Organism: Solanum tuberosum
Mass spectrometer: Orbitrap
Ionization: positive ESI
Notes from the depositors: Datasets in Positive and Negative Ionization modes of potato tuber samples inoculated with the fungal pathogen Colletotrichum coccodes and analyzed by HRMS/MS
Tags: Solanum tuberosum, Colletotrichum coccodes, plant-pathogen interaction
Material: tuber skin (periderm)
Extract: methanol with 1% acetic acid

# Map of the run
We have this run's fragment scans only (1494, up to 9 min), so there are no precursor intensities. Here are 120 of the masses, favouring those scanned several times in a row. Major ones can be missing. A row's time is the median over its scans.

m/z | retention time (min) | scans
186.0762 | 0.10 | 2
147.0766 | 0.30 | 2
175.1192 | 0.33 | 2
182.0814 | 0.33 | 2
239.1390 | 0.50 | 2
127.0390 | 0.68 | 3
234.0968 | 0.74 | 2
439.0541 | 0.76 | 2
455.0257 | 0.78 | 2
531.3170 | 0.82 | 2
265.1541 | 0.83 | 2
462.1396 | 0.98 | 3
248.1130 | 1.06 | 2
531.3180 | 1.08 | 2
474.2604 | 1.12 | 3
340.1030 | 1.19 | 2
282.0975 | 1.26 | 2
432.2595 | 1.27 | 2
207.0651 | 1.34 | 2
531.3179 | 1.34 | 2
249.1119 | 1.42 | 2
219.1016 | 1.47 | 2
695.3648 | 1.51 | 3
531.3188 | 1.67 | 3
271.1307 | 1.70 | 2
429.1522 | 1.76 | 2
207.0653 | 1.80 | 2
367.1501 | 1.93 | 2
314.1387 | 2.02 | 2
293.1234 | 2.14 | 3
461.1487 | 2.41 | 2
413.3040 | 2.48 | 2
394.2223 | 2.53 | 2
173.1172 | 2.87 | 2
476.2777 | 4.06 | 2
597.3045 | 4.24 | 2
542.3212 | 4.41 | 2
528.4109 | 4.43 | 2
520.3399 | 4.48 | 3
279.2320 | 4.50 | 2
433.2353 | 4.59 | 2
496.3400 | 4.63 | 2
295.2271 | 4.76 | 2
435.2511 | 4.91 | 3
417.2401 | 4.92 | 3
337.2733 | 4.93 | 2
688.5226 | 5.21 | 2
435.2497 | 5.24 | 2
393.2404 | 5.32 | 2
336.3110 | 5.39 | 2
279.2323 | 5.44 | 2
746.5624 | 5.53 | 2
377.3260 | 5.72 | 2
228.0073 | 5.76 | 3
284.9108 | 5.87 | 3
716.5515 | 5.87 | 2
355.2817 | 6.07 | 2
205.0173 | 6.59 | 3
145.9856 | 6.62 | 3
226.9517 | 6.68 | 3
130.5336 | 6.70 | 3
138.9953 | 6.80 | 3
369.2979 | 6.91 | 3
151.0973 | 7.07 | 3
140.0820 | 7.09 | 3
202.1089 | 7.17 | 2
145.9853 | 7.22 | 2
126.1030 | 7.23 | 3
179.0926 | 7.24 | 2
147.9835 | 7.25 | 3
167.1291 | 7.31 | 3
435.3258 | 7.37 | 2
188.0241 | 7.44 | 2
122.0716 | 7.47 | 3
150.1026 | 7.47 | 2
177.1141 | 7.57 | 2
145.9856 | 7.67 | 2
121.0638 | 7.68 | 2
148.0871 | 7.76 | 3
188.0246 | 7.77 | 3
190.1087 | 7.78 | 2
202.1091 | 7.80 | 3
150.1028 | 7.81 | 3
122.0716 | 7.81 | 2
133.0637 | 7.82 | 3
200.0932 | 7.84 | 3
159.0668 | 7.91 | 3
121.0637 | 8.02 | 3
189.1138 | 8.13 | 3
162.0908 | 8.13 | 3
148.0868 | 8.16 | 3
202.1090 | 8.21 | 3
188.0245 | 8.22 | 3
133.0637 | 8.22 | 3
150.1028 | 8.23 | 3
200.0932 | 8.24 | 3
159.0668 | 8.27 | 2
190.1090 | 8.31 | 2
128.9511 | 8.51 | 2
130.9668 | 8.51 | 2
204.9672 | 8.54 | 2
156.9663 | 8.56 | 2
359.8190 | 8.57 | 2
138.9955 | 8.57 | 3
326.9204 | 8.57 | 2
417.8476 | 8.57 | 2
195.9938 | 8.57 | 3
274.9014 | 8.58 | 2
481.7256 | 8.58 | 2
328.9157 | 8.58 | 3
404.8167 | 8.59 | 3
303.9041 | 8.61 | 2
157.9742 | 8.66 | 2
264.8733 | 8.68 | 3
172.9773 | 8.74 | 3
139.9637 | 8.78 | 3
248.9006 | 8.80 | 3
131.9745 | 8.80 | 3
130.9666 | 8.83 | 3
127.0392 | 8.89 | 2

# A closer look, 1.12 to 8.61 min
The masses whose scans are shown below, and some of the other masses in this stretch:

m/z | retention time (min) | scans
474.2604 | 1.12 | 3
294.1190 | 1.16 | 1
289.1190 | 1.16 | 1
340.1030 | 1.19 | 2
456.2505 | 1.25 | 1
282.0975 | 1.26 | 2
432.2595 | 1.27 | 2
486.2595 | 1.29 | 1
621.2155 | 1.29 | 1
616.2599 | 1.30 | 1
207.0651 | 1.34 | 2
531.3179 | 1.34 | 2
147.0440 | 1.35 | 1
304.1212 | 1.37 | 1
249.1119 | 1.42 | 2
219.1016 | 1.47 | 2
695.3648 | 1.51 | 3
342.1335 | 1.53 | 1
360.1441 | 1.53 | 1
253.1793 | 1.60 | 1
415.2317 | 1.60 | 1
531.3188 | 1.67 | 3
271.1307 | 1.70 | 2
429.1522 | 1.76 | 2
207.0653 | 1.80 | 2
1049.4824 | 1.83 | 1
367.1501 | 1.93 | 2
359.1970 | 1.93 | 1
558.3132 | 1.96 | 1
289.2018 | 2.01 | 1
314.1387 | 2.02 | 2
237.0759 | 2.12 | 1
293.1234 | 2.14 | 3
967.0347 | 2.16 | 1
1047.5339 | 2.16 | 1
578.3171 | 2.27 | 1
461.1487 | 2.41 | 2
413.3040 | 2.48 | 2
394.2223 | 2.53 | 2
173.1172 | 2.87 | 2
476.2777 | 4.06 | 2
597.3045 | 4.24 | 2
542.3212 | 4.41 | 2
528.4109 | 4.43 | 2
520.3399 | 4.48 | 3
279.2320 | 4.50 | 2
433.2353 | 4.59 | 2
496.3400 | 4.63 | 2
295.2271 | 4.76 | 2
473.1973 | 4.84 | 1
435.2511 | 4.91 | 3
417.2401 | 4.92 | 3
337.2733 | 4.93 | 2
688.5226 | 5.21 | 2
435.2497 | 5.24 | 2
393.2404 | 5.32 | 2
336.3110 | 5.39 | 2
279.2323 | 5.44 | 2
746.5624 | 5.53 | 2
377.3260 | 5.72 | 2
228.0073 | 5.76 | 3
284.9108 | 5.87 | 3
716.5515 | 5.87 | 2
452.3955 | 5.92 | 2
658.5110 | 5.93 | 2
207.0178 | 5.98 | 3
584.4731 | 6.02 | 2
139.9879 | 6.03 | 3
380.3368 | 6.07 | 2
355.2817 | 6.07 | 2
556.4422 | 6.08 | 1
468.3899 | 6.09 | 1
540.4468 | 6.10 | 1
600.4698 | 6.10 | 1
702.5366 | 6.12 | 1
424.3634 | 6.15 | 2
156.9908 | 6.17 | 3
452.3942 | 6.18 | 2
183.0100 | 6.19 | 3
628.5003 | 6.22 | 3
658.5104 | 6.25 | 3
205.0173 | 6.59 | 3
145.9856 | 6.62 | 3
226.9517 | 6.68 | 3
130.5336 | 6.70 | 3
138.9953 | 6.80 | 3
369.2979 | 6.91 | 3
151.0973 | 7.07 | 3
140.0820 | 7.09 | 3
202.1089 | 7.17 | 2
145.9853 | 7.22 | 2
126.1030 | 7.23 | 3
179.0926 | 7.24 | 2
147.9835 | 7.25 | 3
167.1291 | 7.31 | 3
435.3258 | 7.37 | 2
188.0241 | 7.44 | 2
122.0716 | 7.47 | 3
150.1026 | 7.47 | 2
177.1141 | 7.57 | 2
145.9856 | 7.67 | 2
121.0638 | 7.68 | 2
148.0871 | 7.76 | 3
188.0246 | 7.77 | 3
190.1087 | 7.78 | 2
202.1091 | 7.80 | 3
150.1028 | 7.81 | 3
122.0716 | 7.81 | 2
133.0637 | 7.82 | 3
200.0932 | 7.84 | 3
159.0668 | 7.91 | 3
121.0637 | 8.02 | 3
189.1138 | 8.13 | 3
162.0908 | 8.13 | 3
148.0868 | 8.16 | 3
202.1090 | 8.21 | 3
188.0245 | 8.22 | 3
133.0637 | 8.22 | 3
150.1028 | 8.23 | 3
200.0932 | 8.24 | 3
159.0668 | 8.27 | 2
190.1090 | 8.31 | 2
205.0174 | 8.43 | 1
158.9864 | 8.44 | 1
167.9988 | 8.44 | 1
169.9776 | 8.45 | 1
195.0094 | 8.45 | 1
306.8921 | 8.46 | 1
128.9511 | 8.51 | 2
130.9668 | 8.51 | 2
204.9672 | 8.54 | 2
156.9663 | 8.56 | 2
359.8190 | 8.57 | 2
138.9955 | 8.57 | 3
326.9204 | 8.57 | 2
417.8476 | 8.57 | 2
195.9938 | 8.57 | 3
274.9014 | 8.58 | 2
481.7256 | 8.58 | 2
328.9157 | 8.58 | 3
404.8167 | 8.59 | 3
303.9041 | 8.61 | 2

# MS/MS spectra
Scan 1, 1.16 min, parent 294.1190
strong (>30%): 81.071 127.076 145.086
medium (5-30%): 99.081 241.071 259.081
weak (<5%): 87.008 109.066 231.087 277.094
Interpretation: C11H20NO8+; most likely C11H16O8 as [M+NH4]+. No structure assigned. (p = 0.98).
Peak formulas, by exact mass:
  259.081 = C11H15O7+
  241.071 = C11H13O6+
  145.086 = C7H13O3+
  127.076 = C7H11O2+
  99.081 = C6H11O+
  81.071 = C6H9+

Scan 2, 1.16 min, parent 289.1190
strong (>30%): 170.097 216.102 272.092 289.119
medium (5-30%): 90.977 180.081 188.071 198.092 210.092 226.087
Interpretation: The ion is C15H17N2O4+. (p = 1.00). Likely class: Harmala alkaloids.
Peak formulas, by exact mass:
  289.119 = precursor
  272.092 = C15H14NO4+
  226.087 = C14H12NO2+
  216.102 = C13H14NO2+
  210.092 = C14H12NO+
  198.092 = C13H12NO+
  188.071 = C11H10NO2+
  180.081 = C13H10N+
  170.097 = C12H12N+

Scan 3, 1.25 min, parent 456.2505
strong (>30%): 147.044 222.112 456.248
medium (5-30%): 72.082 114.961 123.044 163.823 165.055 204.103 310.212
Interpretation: C25H34N3O5+; most likely C25H33N3O5 as [M+H]+. No structure assigned. (p = 0.96).
Peak formulas, by exact mass:
  456.248 = precursor
  310.212 = C16H28N3O3+
  222.112 = C12H16NO3+
  204.103 = C12H14NO2+
  165.055 = C9H9O3+
  147.044 = C9H7O2+
  123.044 = C7H7O2+
  72.082 = C4H10N+
Ranked candidates for C25H33N3O5 [M+H]+:
  O=C(C=Cc1ccc(O)cc1)NCCCCNCCCNC(=O)CCc1ccc(O)c(O)c1 (in silico): 0.19
  something else: 0.81

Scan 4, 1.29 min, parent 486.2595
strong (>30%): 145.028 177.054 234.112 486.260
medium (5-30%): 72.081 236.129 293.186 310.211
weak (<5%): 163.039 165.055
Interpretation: C26H36N3O6+; most likely C26H35N3O6 as [M+H]+. No structure assigned. (p = 1.00). Likely class: Phenols.
Peak formulas, by exact mass:
  486.260 = precursor
  293.186 = C16H25N2O3+
  236.129 = C13H18NO3+
  234.112 = C13H16NO3+
  177.054 = C10H9O3+
  165.055 = C9H9O3+
  163.039 = C9H7O3+
  145.028 = C9H5O2+
  72.081 = C4H10N+
Ranked candidates for C26H35N3O6 [M+H]+:
  COc1cc(C=CC(=O)NCCCNCCCCNC(=O)CCc2ccc(O)c(O)c2)ccc1O (in silico): 0.20
  something else: 0.80

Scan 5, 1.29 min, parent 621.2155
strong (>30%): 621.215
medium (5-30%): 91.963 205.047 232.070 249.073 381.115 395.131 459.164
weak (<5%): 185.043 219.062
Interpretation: C28H38NaO14+; most likely C28H38O14 as [M+Na]+. No structure assigned. (p = 0.95). Likely class: Lignan glycosides.
Peak formulas, by exact mass:
  621.215 = precursor
  459.164 = C22H28NaO9+
  395.131 = C17H24NaO9+
  381.115 = C16H22NaO9+
  249.073 = C11H14NaO5+
  232.070 = C11H13NaO4+•
  219.062 = C10H12NaO4+
  205.047 = C9H10NaO4+
  185.043 = C6H10NaO5+
Ranked candidates for C28H38O14 [M+Na]+:
  COc1cc(C=CCO)cc(OC)c1OC(CO)C(O)c1cc(OC)c(OC2OC(CO)C(O)C(O)C2O)c(OC)c1: 0.44
  COc1cc(C(O)C(COC2OC(CO)C(O)C(O)C2O)Oc2c(OC)cc(CC=CO)cc2OC)cc(OC)c1O: 0.04
  COc1cc(OC(CO)C(O)c2cc(OC)c(OC3OC(CO)C(O)C(O)C3O)c(OC)c2)c(OC)cc1C=CCO: 0.04
  something else: 0.48

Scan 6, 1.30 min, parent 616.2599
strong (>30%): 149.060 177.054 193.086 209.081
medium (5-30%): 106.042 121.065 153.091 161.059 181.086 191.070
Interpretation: Elutes with scan 5, and together they fit one molecule, C28H38O14, as [M+Na]+ there and [M+NH4]+ here. Tentatively COc1cc(C=CCO)cc(OC)c1OC(CO)C(O)c1cc(OC)c(OC2OC(CO)C(O)C(O)C2O)c(OC)c1 or a related isomer (C28H38O14, [M+NH4]+). (p = 0.52).
Peak formulas, by exact mass:
  209.081 = C11H13O4+
  193.086 = C11H13O3+
  191.070 = C11H11O3+
  181.086 = C10H13O3+
  177.054 = C10H9O3+
  161.059 = C10H9O2+
  153.091 = C9H13O2+
  149.060 = C9H9O2+
  121.065 = C8H9O+
  106.042 = C7H6O+•
Ranked candidates for C28H38O14 [M+NH4]+:
  COc1cc(C=CCO)cc(OC)c1OC(CO)C(O)c1cc(OC)c(OC2OC(CO)C(O)C(O)C2O)c(OC)c1: 0.11
  COc1cc(C(O)C(COC2OC(CO)C(O)C(O)C2O)Oc2c(OC)cc(C=CCO)cc2OC)cc(OC)c1O: 0.09
  COc1cc(C(O)C(CO)Oc2c(OC)cc(C=CCOC3OC(CO)C(O)C(O)C3O)cc2OC)cc(OC)c1O: 0.04
  COc1cc(C(O)C(COC2C(O)OC(CO)C(O)C2O)Oc2c(OC)cc(C=CCO)cc2OC)cc(OC)c1O: 0.03
  something else: 0.73

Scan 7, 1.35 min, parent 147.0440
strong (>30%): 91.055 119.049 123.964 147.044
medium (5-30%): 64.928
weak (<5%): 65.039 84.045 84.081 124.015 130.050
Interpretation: The ion is C9H7O2+. (p = 1.00).
Peak formulas, by exact mass:
  147.044 = precursor
  119.049 = C8H7O+
  91.055 = C7H7+

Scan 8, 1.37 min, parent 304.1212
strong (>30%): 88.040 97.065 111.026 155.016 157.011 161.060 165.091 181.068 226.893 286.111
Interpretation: The ion is C13H22NO5S+. (p = 0.99).
Peak formulas, by exact mass:
  286.111 = C13H20NO4S+
  181.068 = C10H13OS+
  165.091 = C10H13O2+
  161.060 = C10H9O2+
  155.016 = C7H7O2S+
  111.026 = C6H7S+
  97.065 = C6H9O+
  88.040 = C3H6NO2+

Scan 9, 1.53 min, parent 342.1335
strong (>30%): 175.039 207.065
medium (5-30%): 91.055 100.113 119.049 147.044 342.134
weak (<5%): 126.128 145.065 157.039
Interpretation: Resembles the [M+H-H2O]+ spectrum of N-trans-Feruloyloctopamine (COc1cc(C=CC(=O)NCC(O)c2ccc(O)cc2)ccc1O, m/z 312.1230); the precursor differs by +CH2O. 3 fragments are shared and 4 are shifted. That gives C19H20NO5+. The link is tentative.
Peak formulas, by exact mass:
  342.134 = precursor
  207.065 = C11H11O4+
  175.039 = C10H7O3+
  147.044 = C9H7O2+
  145.065 = C10H9O+
  119.049 = C8H7O+
  91.055 = C7H7+

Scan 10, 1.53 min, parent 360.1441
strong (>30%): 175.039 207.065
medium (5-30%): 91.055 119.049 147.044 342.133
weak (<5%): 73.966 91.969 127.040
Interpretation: C19H22NO6+; most likely C19H21NO6 as [M+H]+. No structure assigned. (p = 0.97). Likely class: Cinnamic acids and derivatives.
Peak formulas, by exact mass:
  342.133 = C19H20NO5+
  207.065 = C11H11O4+
  175.039 = C10H7O3+
  147.044 = C9H7O2+
  119.049 = C8H7O+
  91.055 = C7H7+
Ranked candidates for C19H21NO6 [M+H]+:
  COc1cc(C=CC(=O)NCCc2ccc(O)c(O)c2)cc(OC)c1O: 0.13
  COc1cc(C=CC(=O)NCC(O)c2ccc(O)cc2)cc(OC)c1O (in silico): 0.04
  something else: 0.83

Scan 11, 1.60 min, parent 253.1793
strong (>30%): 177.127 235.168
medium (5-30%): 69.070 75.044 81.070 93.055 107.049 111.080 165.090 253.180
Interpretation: The ion is C15H25O3+. (p = 0.99).
Peak formulas, by exact mass:
  253.180 = precursor
  235.168 = C15H23O2+
  177.127 = C12H17O+
  165.090 = C10H13O2+
  111.080 = C7H11O+
  107.049 = C7H7O+
  93.055 = C3H9O3+
  81.070 = C6H9+
  75.044 = C3H7O2+
  69.070 = C5H9+

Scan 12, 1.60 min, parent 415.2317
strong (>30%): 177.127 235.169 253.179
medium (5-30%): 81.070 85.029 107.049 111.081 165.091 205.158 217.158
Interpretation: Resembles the [M+H]+ spectrum of 3,5,5-Trimethyl-4-[3-(beta-D-glucopyranosyloxy)butyl]-2-cyclohexene-1-one (CC1=CC(=O)CC(C)(C)C1CCC(C)OC1OC(CO)C(O)C(O)C1O, m/z 373.2221); the precursor differs by +C2H2O. (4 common, 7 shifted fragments) Ion C21H35O8+, neutral C21H34O8. The formula is firmer than the structure.
Peak formulas, by exact mass:
  253.179 = C15H25O3+
  235.169 = C15H23O2+
  217.158 = C15H21O+
  177.127 = C12H17O+
  165.091 = C10H13O2+
  111.081 = C7H11O+
  85.029 = C4H5O2+
  81.070 = C6H9+

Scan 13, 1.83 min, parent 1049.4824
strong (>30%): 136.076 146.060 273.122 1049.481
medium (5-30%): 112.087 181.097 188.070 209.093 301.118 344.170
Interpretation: C52H65N12O12+; most likely C52H64N12O12 as [M+H]+. No structure assigned. (p = 0.92).
Peak formulas, by exact mass:
  1049.481 = precursor
  273.122 = C11H13N8O+
  209.093 = C10H13N2O3+
  188.070 = C11H10NO2+
  181.097 = C9H13N2O2+
  146.060 = C9H8NO+
  136.076 = C8H10NO+
  112.087 = C5H10N3+

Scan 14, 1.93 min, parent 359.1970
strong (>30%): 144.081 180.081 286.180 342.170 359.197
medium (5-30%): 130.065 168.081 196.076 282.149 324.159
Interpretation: C20H27N2O4+; most likely C20H26N2O4 as [M+H]+. No structure assigned. (p = 0.88).
Peak formulas, by exact mass:
  359.197 = precursor
  342.170 = C20H24NO4+
  324.159 = C20H22NO3+
  286.180 = C18H24NO2+
  282.149 = C18H20NO2+
  196.076 = C13H10NO+
  180.081 = C13H10N+
  168.081 = C12H10N+
  144.081 = C10H10N+
  130.065 = C9H8N+
Ranked candidates for C20H26N2O4 [M+H]+:
  O=C(O)CCCCCCCC1NC(C(=O)O)Cc2c1[nH]c1ccccc21 (in silico): 0.15
  something else: 0.85

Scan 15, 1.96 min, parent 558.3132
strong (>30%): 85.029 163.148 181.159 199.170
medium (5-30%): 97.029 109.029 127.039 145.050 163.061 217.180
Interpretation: C24H48NO13+; most likely C24H44O13 as [M+NH4]+. No structure assigned. (p = 0.98).
Peak formulas, by exact mass:
  217.180 = C12H25O3+
  199.170 = C12H23O2+
  181.159 = C12H21O+
  163.148 = C12H19+
  163.061 = C6H11O5+
  145.050 = C6H9O4+
  127.039 = C6H7O3+
  109.029 = C6H5O2+
  97.029 = C5H5O2+
  85.029 = C4H5O2+

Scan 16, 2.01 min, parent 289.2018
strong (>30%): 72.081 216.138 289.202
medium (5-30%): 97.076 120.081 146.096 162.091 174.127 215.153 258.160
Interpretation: C16H25N4O+ fits the precursor's mass; [M+H]+ of C16H24N4O. Structure not assigned.
Peak formulas, by exact mass:
  289.202 = precursor
  258.160 = C15H20N3O+
  174.127 = C12H16N+
  162.091 = C10H12NO+
  146.096 = C10H12N+
  120.081 = C8H10N+
  97.076 = C5H9N2+
  72.081 = C4H10N+

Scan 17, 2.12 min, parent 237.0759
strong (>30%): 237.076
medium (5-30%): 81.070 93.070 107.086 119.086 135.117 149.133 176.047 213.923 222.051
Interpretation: C12H13O5+; most likely C12H12O5 as [M+H]+. No structure assigned. (p = 0.97).
Peak formulas, by exact mass:
  237.076 = precursor
  176.047 = C10H8O3+•
  119.086 = C9H11+
  107.086 = C8H11+
  93.070 = C7H9+
  81.070 = C6H9+
Ranked candidates for C12H12O5 [M+H]+:
  5,6,7-Trimethoxycoumarin, COc1cc2oc(=O)ccc2c(OC)c1OC: 0.11
  something else: 0.89

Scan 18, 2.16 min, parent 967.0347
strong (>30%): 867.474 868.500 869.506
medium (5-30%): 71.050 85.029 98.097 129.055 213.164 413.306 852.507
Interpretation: By mass alone: 98.097 C6H12N+, 85.029 C4H5O2+, 71.050 C4H7O+. Formula: undetermined. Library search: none.

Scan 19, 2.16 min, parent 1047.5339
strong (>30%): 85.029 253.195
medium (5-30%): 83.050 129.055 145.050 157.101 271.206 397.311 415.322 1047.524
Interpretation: The ion is C51H83O22+. (p = 1.00).
Peak formulas, by exact mass:
  415.322 = C27H43O3+
  397.311 = C27H41O2+
  271.206 = C19H27O+
  253.195 = C19H25+
  157.101 = C12H13+
  145.050 = C6H9O4+
  129.055 = C6H9O3+
  85.029 = C4H5O2+
  83.050 = C5H7O+

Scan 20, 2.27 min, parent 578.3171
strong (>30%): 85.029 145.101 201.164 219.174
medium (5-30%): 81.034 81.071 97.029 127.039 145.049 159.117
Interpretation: C27H48NO12+; most likely C27H44O12 as [M+NH4]+. No structure assigned. (p = 0.97).
Peak formulas, by exact mass:
  219.174 = C15H23O+
  201.164 = C15H21+
  159.117 = C12H15+
  145.101 = C11H13+
  145.049 = C6H9O4+
  127.039 = C6H7O3+
  97.029 = C5H5O2+
  85.029 = C4H5O2+
  81.071 = C6H9+
  81.034 = C5H5O+

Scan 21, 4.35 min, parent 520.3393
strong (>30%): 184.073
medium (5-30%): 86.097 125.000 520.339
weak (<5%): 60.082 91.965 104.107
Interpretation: C26H51NO7P+; most likely C26H51NO7P as [M]+. No structure assigned. (p = 0.82).
Peak formulas, by exact mass:
  520.339 = precursor
  184.073 = C5H15NO4P+
  125.000 = C2H6O4P+
  86.097 = C5H12N+
  60.082 = C3H10N+

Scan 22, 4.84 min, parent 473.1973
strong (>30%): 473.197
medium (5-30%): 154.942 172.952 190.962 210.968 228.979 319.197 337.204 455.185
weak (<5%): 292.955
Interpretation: Mass differences fit H2O to 455.185. Formula candidates: C23H35Cl2N2O4+, score 0.14. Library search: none.

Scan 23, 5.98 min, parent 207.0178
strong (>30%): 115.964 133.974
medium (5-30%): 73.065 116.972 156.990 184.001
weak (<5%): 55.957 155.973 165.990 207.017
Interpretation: Likely inorganic or metal-containing ion. (p = 0.80)

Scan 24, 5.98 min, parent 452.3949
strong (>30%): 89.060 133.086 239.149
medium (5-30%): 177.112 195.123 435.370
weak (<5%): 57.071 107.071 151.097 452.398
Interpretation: [M+NH4]+ of C24H50O6; probably CCCCCCCCCCCCCCOCCOCCOCCOCCOCCO or a near isomer. (p = 0.75).
Peak formulas, by exact mass:
  452.398 = precursor
  435.370 = C24H51O6+
  239.149 = C10H23O6+
  195.123 = C8H19O5+

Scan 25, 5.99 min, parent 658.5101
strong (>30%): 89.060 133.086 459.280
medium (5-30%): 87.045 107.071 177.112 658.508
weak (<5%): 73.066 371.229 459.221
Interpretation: C33H72NO11+; most likely C33H68O11 as [M+NH4]+. No structure assigned. (p = 0.78). Likely class: Organooxygen compounds.
Peak formulas, by exact mass:
  658.508 = precursor
  459.280 = C20H43O11+
  177.112 = C8H17O4+
  133.086 = C6H13O3+
  107.071 = C4H11O3+
  89.060 = C4H9O2+
  87.045 = C4H7O2+
Ranked candidates for C33H68O11 [M+NH4]+:
  C13-Alcohol-10-ethoxylate, CCCCCCCCCCCCCOCCOCCOCCOCCOCCOCCOCCOCCOCCOCCO: 0.23
  CCCCCCCCCCCC(C)OCCOCCOCCOCCOCCOCCOCCOCCOCCOCCO: 0.20
  CC(C)CCCCCCCCCCOCCOCCOCCOCCOCCOCCOCCOCCOCCOCCO: 0.05
  something else: 0.52

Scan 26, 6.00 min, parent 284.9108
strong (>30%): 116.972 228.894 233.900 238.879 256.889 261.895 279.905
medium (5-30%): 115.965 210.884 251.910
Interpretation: Likely inorganic or metal-containing ion. (p = 0.80)

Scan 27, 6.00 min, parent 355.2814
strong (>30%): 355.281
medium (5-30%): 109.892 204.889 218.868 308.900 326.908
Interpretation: Ion formula probably C19H40NaO4+. Another ion of the same compound would help confirm this.

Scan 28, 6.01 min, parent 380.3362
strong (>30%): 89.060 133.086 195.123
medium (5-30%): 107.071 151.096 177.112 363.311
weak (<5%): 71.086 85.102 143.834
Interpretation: Tentatively 3,6,9,12-Tetraoxatetracosan-1-ol, CCCCCCCCCCCCOCCOCCOCCOCCO or a related isomer (C20H42O5, [M+NH4]+). (p = 0.68).
Peak formulas, by exact mass:
  363.311 = C20H43O5+
  195.123 = C8H19O5+
  151.096 = C6H15O4+
  107.071 = C4H11O3+
  85.102 = C6H13+

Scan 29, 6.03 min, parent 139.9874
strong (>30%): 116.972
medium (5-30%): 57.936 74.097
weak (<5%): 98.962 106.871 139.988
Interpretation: Likely inorganic or metal-containing ion. (p = 0.80)

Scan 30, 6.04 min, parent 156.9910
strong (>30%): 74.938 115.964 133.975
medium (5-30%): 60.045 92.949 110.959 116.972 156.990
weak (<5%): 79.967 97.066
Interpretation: Likely inorganic or metal-containing ion. (p = 0.80)

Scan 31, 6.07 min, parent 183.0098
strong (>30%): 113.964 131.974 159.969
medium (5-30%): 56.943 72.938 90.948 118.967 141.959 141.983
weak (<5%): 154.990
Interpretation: Likely inorganic or metal-containing ion. (p = 0.80)

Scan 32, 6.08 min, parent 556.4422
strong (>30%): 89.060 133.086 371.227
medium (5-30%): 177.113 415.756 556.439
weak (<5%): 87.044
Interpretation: [M+NH4]+ of C28H58O9; probably Octaethylene glycol monododecyl ether, CCCCCCCCCCCCOCCOCCOCCOCCOCCOCCOCCOCCO or a near isomer. (p = 0.75).
Peak formulas, by exact mass:
  556.439 = precursor
  371.227 = C16H35O9+
  177.113 = C8H17O4+
  133.086 = C6H13O3+
  89.060 = C4H9O2+
  87.044 = C4H7O2+

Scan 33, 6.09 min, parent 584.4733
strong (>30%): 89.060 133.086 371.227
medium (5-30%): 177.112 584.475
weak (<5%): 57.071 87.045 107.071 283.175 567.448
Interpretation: Tentatively CCCCCCCCCCCCCCOCCOCCOCCOCCOCCOCCOCCOCCO or a related isomer (C30H62O9, [M+NH4]+). (p = 0.59).
Peak formulas, by exact mass:
  584.475 = precursor
  371.227 = C16H35O9+
  177.112 = C8H17O4+
  133.086 = C6H13O3+
  89.060 = C4H9O2+
  87.045 = C4H7O2+

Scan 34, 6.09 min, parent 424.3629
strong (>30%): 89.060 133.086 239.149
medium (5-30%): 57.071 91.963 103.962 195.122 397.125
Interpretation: [M+NH4]+ of C22H46O6; probably Laureth-5, CCCCCCCCCCCCOCCOCCOCCOCCOCCO or a near isomer. (p = 0.76).
Peak formulas, by exact mass:
  239.149 = C10H23O6+
  195.122 = C8H19O5+
  57.071 = C4H9+
Ranked candidates for C22H46O6 [M+NH4]+:
  Laureth-5, CCCCCCCCCCCCOCCOCCOCCOCCOCCO: 0.48
  CCCCCCCCCCC(C)OCCOCCOCCOCCOCCO: 0.17
  CCCCCCCCCC(CC)OCCOCCOCCOCCOCCO: 0.09
  CCCCCCCC(CCCC)OCCOCCOCCOCCOCCO: 0.04
  something else: 0.22

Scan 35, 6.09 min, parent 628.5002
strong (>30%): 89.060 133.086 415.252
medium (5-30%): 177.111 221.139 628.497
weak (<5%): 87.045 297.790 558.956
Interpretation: Tentatively CCCCCCCCCCCCCCOCCOCCOCCOCCOCCOCCOCCOCCOCCO or a related isomer (C32H66O10, [M+NH4]+). (p = 0.65).
Peak formulas, by exact mass:
  628.497 = precursor
  415.252 = C18H39O10+
  221.139 = C10H21O5+
  133.086 = C6H13O3+
  89.060 = C4H9O2+
  87.045 = C4H7O2+

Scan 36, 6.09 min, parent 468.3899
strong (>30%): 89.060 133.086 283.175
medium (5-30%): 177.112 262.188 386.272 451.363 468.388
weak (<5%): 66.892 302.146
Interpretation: C24H54NO7+; most likely C24H50O7 as [M+NH4]+. No structure assigned. (p = 0.83). Likely class: Organooxygen compounds.
Peak formulas, by exact mass:
  468.388 = precursor
  451.363 = C24H51O7+
  283.175 = C12H27O7+
Ranked candidates for C24H50O7 [M+NH4]+:
  Hexaethylene glycol monododecyl ether, CCCCCCCCCCCCOCCOCCOCCOCCOCCOCCO: 0.38
  CCCCCCCCCCC(C)OCCOCCOCCOCCOCCOCCO (in silico): 0.05
  something else: 0.57

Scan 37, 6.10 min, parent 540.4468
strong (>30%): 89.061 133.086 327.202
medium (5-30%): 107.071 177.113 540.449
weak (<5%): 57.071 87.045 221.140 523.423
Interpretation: Tentatively CCCCCCCCCCCCCCOCCOCCOCCOCCOCCOCCOCCO or a related isomer (C28H58O8, [M+NH4]+). (p = 0.61).
Peak formulas, by exact mass:
  540.449 = precursor
  327.202 = C14H31O8+
  107.071 = C4H11O3+

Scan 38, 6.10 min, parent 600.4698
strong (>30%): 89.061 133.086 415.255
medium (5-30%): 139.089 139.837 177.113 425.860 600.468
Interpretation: [M+NH4]+ of C30H62O10; probably Polidocanol, CCCCCCCCCCCCOCCOCCOCCOCCOCCOCCOCCOCCOCCO or a near isomer. (p = 0.71). Likely class: Organooxygen compounds.
Peak formulas, by exact mass:
  600.468 = precursor
  415.255 = C18H39O10+
  177.113 = C8H17O4+
  133.086 = C6H13O3+
  89.061 = C4H9O2+

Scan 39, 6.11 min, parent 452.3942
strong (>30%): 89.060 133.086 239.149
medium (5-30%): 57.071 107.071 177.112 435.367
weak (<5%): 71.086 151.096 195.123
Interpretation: [M+NH4]+ of C24H50O6; probably CCCCCCCCCCCCCCOCCOCCOCCOCCOCCO or a near isomer. (p = 0.75). Likely class: Organooxygen compounds.
Peak formulas, by exact mass:
  435.367 = C24H51O6+
  239.149 = C10H23O6+
  151.096 = C6H15O4+
  107.071 = C4H11O3+
  57.071 = C4H9+

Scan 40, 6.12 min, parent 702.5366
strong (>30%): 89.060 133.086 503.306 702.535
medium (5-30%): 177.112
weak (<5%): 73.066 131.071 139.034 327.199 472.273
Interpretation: C35H76NO12+; most likely C35H72O12 as [M+NH4]+. No structure assigned. (p = 0.86).
Peak formulas, by exact mass:
  702.535 = precursor
  503.306 = C22H47O12+
  177.112 = C8H17O4+
  133.086 = C6H13O3+
  89.060 = C4H9O2+
Ranked candidates for C35H72O12 [M+NH4]+:
  CCCCCCCCCCCCCOCCOCCOCCOCCOCCOCCOCCOCCOCCOCCOCCO: 0.46
  CC(C)CCCCCCCCCCOCCOCCOCCOCCOCCOCCOCCOCCOCCOCCOCCO: 0.04
  something else: 0.50

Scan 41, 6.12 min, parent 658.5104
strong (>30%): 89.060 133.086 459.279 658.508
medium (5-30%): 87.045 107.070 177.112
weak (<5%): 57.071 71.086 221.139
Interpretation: C33H72NO11+; most likely C33H68O11 as [M+NH4]+. No structure assigned. (p = 0.78).
Peak formulas, by exact mass:
  658.508 = precursor
  459.279 = C20H43O11+
  177.112 = C8H17O4+
  133.086 = C6H13O3+
  107.070 = C4H11O3+
  89.060 = C4H9O2+
  87.045 = C4H7O2+
Ranked candidates for C33H68O11 [M+NH4]+:
  C13-Alcohol-10-ethoxylate, CCCCCCCCCCCCCOCCOCCOCCOCCOCCOCCOCCOCCOCCOCCO: 0.23
  CCCCCCCCCCCC(C)OCCOCCOCCOCCOCCOCCOCCOCCOCCOCCO: 0.20
  CC(C)CCCCCCCCCCOCCOCCOCCOCCOCCOCCOCCOCCOCCOCCO: 0.05
  something else: 0.52

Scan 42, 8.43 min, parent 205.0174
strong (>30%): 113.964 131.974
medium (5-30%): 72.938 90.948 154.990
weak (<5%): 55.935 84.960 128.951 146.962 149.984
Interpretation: Likely inorganic or metal-containing ion. (p = 0.80)

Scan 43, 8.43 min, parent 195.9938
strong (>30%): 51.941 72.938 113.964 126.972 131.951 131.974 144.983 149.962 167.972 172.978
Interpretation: Likely inorganic or metal-containing ion. (p = 0.80)

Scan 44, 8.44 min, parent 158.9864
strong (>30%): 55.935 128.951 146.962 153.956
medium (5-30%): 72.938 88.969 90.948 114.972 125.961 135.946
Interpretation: Likely inorganic or metal-containing ion. (p = 0.80)

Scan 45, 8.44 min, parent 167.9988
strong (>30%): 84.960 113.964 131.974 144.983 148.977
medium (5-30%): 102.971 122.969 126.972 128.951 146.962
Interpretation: Likely inorganic or metal-containing ion. (p = 0.80)

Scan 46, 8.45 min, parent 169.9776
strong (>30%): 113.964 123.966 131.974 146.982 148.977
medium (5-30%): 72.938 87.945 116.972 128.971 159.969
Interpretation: Likely inorganic or metal-containing ion. (p = 0.80)

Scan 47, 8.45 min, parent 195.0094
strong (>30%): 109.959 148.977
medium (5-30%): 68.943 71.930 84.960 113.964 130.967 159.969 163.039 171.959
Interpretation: Likely inorganic or metal-containing ion. (p = 0.80)

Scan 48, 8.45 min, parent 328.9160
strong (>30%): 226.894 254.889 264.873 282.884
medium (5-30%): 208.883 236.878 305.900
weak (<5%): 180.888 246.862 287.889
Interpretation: Likely inorganic or metal-containing ion. (p = 0.80)

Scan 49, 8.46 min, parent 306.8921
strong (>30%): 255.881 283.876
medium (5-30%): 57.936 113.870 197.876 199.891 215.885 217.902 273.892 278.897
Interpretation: Likely inorganic or metal-containing ion. (p = 0.80)

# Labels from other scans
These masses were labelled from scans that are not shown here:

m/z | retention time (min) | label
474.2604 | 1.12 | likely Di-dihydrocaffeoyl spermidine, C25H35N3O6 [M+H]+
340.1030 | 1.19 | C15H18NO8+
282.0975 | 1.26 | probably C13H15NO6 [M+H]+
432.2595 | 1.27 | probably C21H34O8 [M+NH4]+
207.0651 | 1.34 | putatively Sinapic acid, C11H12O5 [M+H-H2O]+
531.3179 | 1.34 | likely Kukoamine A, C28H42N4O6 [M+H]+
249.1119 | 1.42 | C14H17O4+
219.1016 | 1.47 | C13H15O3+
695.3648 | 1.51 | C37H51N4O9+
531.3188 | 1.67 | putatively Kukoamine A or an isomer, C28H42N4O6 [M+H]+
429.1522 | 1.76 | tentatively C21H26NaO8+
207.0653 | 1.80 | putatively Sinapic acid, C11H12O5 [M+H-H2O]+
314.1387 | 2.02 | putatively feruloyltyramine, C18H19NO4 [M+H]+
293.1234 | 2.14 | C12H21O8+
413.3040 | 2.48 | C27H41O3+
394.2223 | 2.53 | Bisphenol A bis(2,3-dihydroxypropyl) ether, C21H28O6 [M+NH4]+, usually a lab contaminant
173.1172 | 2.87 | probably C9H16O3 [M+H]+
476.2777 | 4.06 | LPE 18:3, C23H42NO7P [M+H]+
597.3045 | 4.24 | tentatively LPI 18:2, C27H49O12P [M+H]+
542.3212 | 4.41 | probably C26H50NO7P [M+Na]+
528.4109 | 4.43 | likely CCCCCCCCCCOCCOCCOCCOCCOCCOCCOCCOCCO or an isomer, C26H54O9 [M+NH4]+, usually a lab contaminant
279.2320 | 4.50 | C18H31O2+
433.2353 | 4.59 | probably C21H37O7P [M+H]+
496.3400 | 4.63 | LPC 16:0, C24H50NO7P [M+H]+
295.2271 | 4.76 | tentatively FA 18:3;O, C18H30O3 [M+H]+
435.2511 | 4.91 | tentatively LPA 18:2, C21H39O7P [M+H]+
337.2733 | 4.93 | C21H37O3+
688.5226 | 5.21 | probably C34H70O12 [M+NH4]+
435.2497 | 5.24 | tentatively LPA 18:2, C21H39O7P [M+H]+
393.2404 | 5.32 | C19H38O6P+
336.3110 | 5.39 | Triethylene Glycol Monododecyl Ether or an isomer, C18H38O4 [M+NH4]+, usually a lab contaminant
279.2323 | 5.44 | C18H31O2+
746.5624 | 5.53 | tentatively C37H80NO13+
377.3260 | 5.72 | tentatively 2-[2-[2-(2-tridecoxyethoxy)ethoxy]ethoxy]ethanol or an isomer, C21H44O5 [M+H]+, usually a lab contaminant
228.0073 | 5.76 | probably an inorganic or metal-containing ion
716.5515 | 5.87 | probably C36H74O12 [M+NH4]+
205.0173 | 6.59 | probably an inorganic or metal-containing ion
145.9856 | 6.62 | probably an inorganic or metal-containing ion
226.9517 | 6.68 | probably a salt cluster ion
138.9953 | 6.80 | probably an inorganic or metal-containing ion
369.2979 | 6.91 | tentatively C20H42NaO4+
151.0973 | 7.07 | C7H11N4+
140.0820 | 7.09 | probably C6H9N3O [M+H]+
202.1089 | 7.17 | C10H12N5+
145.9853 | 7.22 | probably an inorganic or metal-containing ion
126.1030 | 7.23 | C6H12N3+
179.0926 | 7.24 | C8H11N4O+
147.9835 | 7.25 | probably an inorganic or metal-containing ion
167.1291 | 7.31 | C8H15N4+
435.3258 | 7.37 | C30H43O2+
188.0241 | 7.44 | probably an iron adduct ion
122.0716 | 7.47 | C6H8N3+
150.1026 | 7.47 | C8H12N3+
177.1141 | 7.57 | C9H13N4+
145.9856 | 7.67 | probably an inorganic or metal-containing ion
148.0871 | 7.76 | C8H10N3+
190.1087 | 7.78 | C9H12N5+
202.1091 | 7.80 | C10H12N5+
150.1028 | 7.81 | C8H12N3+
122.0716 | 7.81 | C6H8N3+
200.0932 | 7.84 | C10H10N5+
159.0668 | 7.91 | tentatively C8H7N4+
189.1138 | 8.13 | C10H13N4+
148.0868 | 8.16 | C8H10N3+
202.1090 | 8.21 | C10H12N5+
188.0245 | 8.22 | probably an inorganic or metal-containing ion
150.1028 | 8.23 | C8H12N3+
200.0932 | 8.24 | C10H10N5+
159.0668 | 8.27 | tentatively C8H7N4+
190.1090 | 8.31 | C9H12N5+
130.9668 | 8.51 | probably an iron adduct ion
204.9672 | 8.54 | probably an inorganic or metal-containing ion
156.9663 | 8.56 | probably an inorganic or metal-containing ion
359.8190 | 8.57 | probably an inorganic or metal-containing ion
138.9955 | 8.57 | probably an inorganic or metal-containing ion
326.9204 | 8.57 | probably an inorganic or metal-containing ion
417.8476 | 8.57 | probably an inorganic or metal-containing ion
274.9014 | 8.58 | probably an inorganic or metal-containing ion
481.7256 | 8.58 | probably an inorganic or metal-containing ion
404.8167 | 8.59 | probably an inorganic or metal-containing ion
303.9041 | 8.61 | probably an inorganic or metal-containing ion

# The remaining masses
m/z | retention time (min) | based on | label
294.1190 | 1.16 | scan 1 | probably C11H16O8 [M+NH4]+
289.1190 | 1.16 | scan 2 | C15H17N2O4+
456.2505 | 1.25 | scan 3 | probably C25H33N3O5 [M+H]+
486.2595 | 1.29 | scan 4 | probably C26H35N3O6 [M+H]+
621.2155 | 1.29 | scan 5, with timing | probably [M+Na]+ of the molecule that gives 616.2599 (C28H38O14)
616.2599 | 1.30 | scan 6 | tentatively COc1cc(C=CCO)cc(OC)c1OC(CO)C(O)c1cc(OC)c(OC2OC(CO)C(O)C(O)C2O)c(OC)c1 or an isomer, C28H38O14 [M+NH4]+
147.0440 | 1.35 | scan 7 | C9H7O2+
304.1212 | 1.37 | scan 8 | C13H22NO5S+
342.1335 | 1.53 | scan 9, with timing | probably [M+H-H2O]+ of the molecule that gives 360.1441 (C19H21NO6)
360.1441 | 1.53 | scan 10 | probably C19H21NO6 [M+H]+
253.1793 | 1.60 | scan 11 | C15H25O3+
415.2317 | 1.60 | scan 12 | probably C21H34O8 [M+H]+
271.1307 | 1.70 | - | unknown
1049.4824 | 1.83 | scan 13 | probably C52H64N12O12 [M+H]+
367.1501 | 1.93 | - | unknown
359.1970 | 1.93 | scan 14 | probably C20H26N2O4 [M+H]+
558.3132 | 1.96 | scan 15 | probably C24H44O13 [M+NH4]+
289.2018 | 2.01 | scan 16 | probably C16H24N4O [M+H]+
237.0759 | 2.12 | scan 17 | probably C12H12O5 [M+H]+
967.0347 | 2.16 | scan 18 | unknown
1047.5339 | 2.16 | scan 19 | C51H83O22+
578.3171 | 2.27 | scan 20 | probably C27H44O12 [M+NH4]+
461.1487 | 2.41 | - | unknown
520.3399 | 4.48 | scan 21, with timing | probably [M+H]+ of the molecule that gives 542.3212 (C26H50NO7P)
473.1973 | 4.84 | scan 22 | unknown
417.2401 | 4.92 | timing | probably [M+H-H2O]+ of the molecule that gives 435.2511 (tentatively LPA 18:2)
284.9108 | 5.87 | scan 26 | probably an inorganic or metal-containing ion
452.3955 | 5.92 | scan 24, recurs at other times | likely CCCCCCCCCCCCCCOCCOCCOCCOCCOCCO or an isomer, C24H50O6 [M+NH4]+, usually a lab contaminant (perhaps background, or a peak's tail)
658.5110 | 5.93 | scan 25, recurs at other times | probably C33H68O11 [M+NH4]+ (perhaps background, or a peak's tail)
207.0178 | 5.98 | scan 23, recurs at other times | probably an inorganic or metal-containing ion (perhaps background, or a peak's tail)
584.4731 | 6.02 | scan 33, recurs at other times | tentatively CCCCCCCCCCCCCCOCCOCCOCCOCCOCCOCCOCCOCCO or an isomer, C30H62O9 [M+NH4]+, usually a lab contaminant (perhaps background, or a peak's tail)
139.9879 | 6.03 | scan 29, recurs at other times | probably an inorganic or metal-containing ion (perhaps background, or a peak's tail)
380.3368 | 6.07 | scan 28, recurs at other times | tentatively 3,6,9,12-Tetraoxatetracosan-1-ol or an isomer, C20H42O5 [M+NH4]+, usually a lab contaminant (perhaps background, or a peak's tail)
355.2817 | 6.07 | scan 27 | tentatively C19H40NaO4+
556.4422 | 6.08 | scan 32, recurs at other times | likely Octaethylene glycol monododecyl ether or an isomer, C28H58O9 [M+NH4]+, usually a lab contaminant (perhaps background, or a peak's tail)
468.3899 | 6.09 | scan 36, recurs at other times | probably C24H50O7 [M+NH4]+ (perhaps background, or a peak's tail)
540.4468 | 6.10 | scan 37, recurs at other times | tentatively CCCCCCCCCCCCCCOCCOCCOCCOCCOCCOCCOCCO or an isomer, C28H58O8 [M+NH4]+, usually a lab contaminant (perhaps background, or a peak's tail)
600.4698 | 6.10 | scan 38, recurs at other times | likely Polidocanol or an isomer, C30H62O10 [M+NH4]+, usually a lab contaminant (perhaps background, or a peak's tail)
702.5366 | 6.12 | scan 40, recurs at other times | probably C35H72O12 [M+NH4]+ (perhaps background, or a peak's tail)
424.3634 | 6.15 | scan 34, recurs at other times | likely Laureth-5 or an isomer, C22H46O6 [M+NH4]+, usually a lab contaminant (perhaps background, or a peak's tail)
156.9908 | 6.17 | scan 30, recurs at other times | probably an inorganic or metal-containing ion (perhaps background, or a peak's tail)
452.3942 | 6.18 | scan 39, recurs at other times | likely CCCCCCCCCCCCCCOCCOCCOCCOCCOCCO or an isomer, C24H50O6 [M+NH4]+, usually a lab contaminant (perhaps background, or a peak's tail)
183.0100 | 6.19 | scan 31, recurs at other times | probably an inorganic or metal-containing ion (perhaps background, or a peak's tail)
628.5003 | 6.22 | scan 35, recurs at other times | tentatively CCCCCCCCCCCCCCOCCOCCOCCOCCOCCOCCOCCOCCOCCO or an isomer, C32H66O10 [M+NH4]+, usually a lab contaminant (perhaps background, or a peak's tail)
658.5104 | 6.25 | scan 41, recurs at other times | probably C33H68O11 [M+NH4]+ (perhaps background, or a peak's tail)
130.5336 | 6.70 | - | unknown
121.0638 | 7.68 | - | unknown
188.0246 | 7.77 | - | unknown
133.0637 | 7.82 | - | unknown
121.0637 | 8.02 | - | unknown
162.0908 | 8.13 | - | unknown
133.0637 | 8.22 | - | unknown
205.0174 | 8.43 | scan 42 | probably an inorganic or metal-containing ion
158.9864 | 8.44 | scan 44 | probably an inorganic or metal-containing ion
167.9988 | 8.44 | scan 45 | probably an inorganic or metal-containing ion
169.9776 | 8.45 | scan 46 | probably an inorganic or metal-containing ion
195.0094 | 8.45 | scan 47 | probably an inorganic or metal-containing ion
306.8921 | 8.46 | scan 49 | probably an inorganic or metal-containing ion
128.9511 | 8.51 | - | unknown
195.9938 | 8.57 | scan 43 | probably an inorganic or metal-containing ion
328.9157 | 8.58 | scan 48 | probably an inorganic or metal-containing ion

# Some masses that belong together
- At 1.30 min, 2 masses probably come from one molecule, tentatively COc1cc(C=CCO)cc(OC)c1OC(CO)C(O)c1cc(OC)c(OC2OC(CO)C(O)C(O)C2O)c(OC)c1 or an isomer (C28H38O14): 616.2599 [M+NH4]+ and 621.2155 [M+Na]+.
- At 1.53 min, 2 masses probably come from one molecule, C19H21NO6: 360.1441 [M+H]+ and 342.1335 [M+H-H2O]+.
- At 4.41 min, 2 masses probably come from one molecule, C26H50NO7P: 542.3212 [M+Na]+ and 520.3399 [M+H]+.
- At 4.91 min, 2 masses probably come from one molecule, tentatively LPA 18:2 (C21H39O7P): 435.2511 [M+H]+ and 417.2401 [M+H-H2O]+.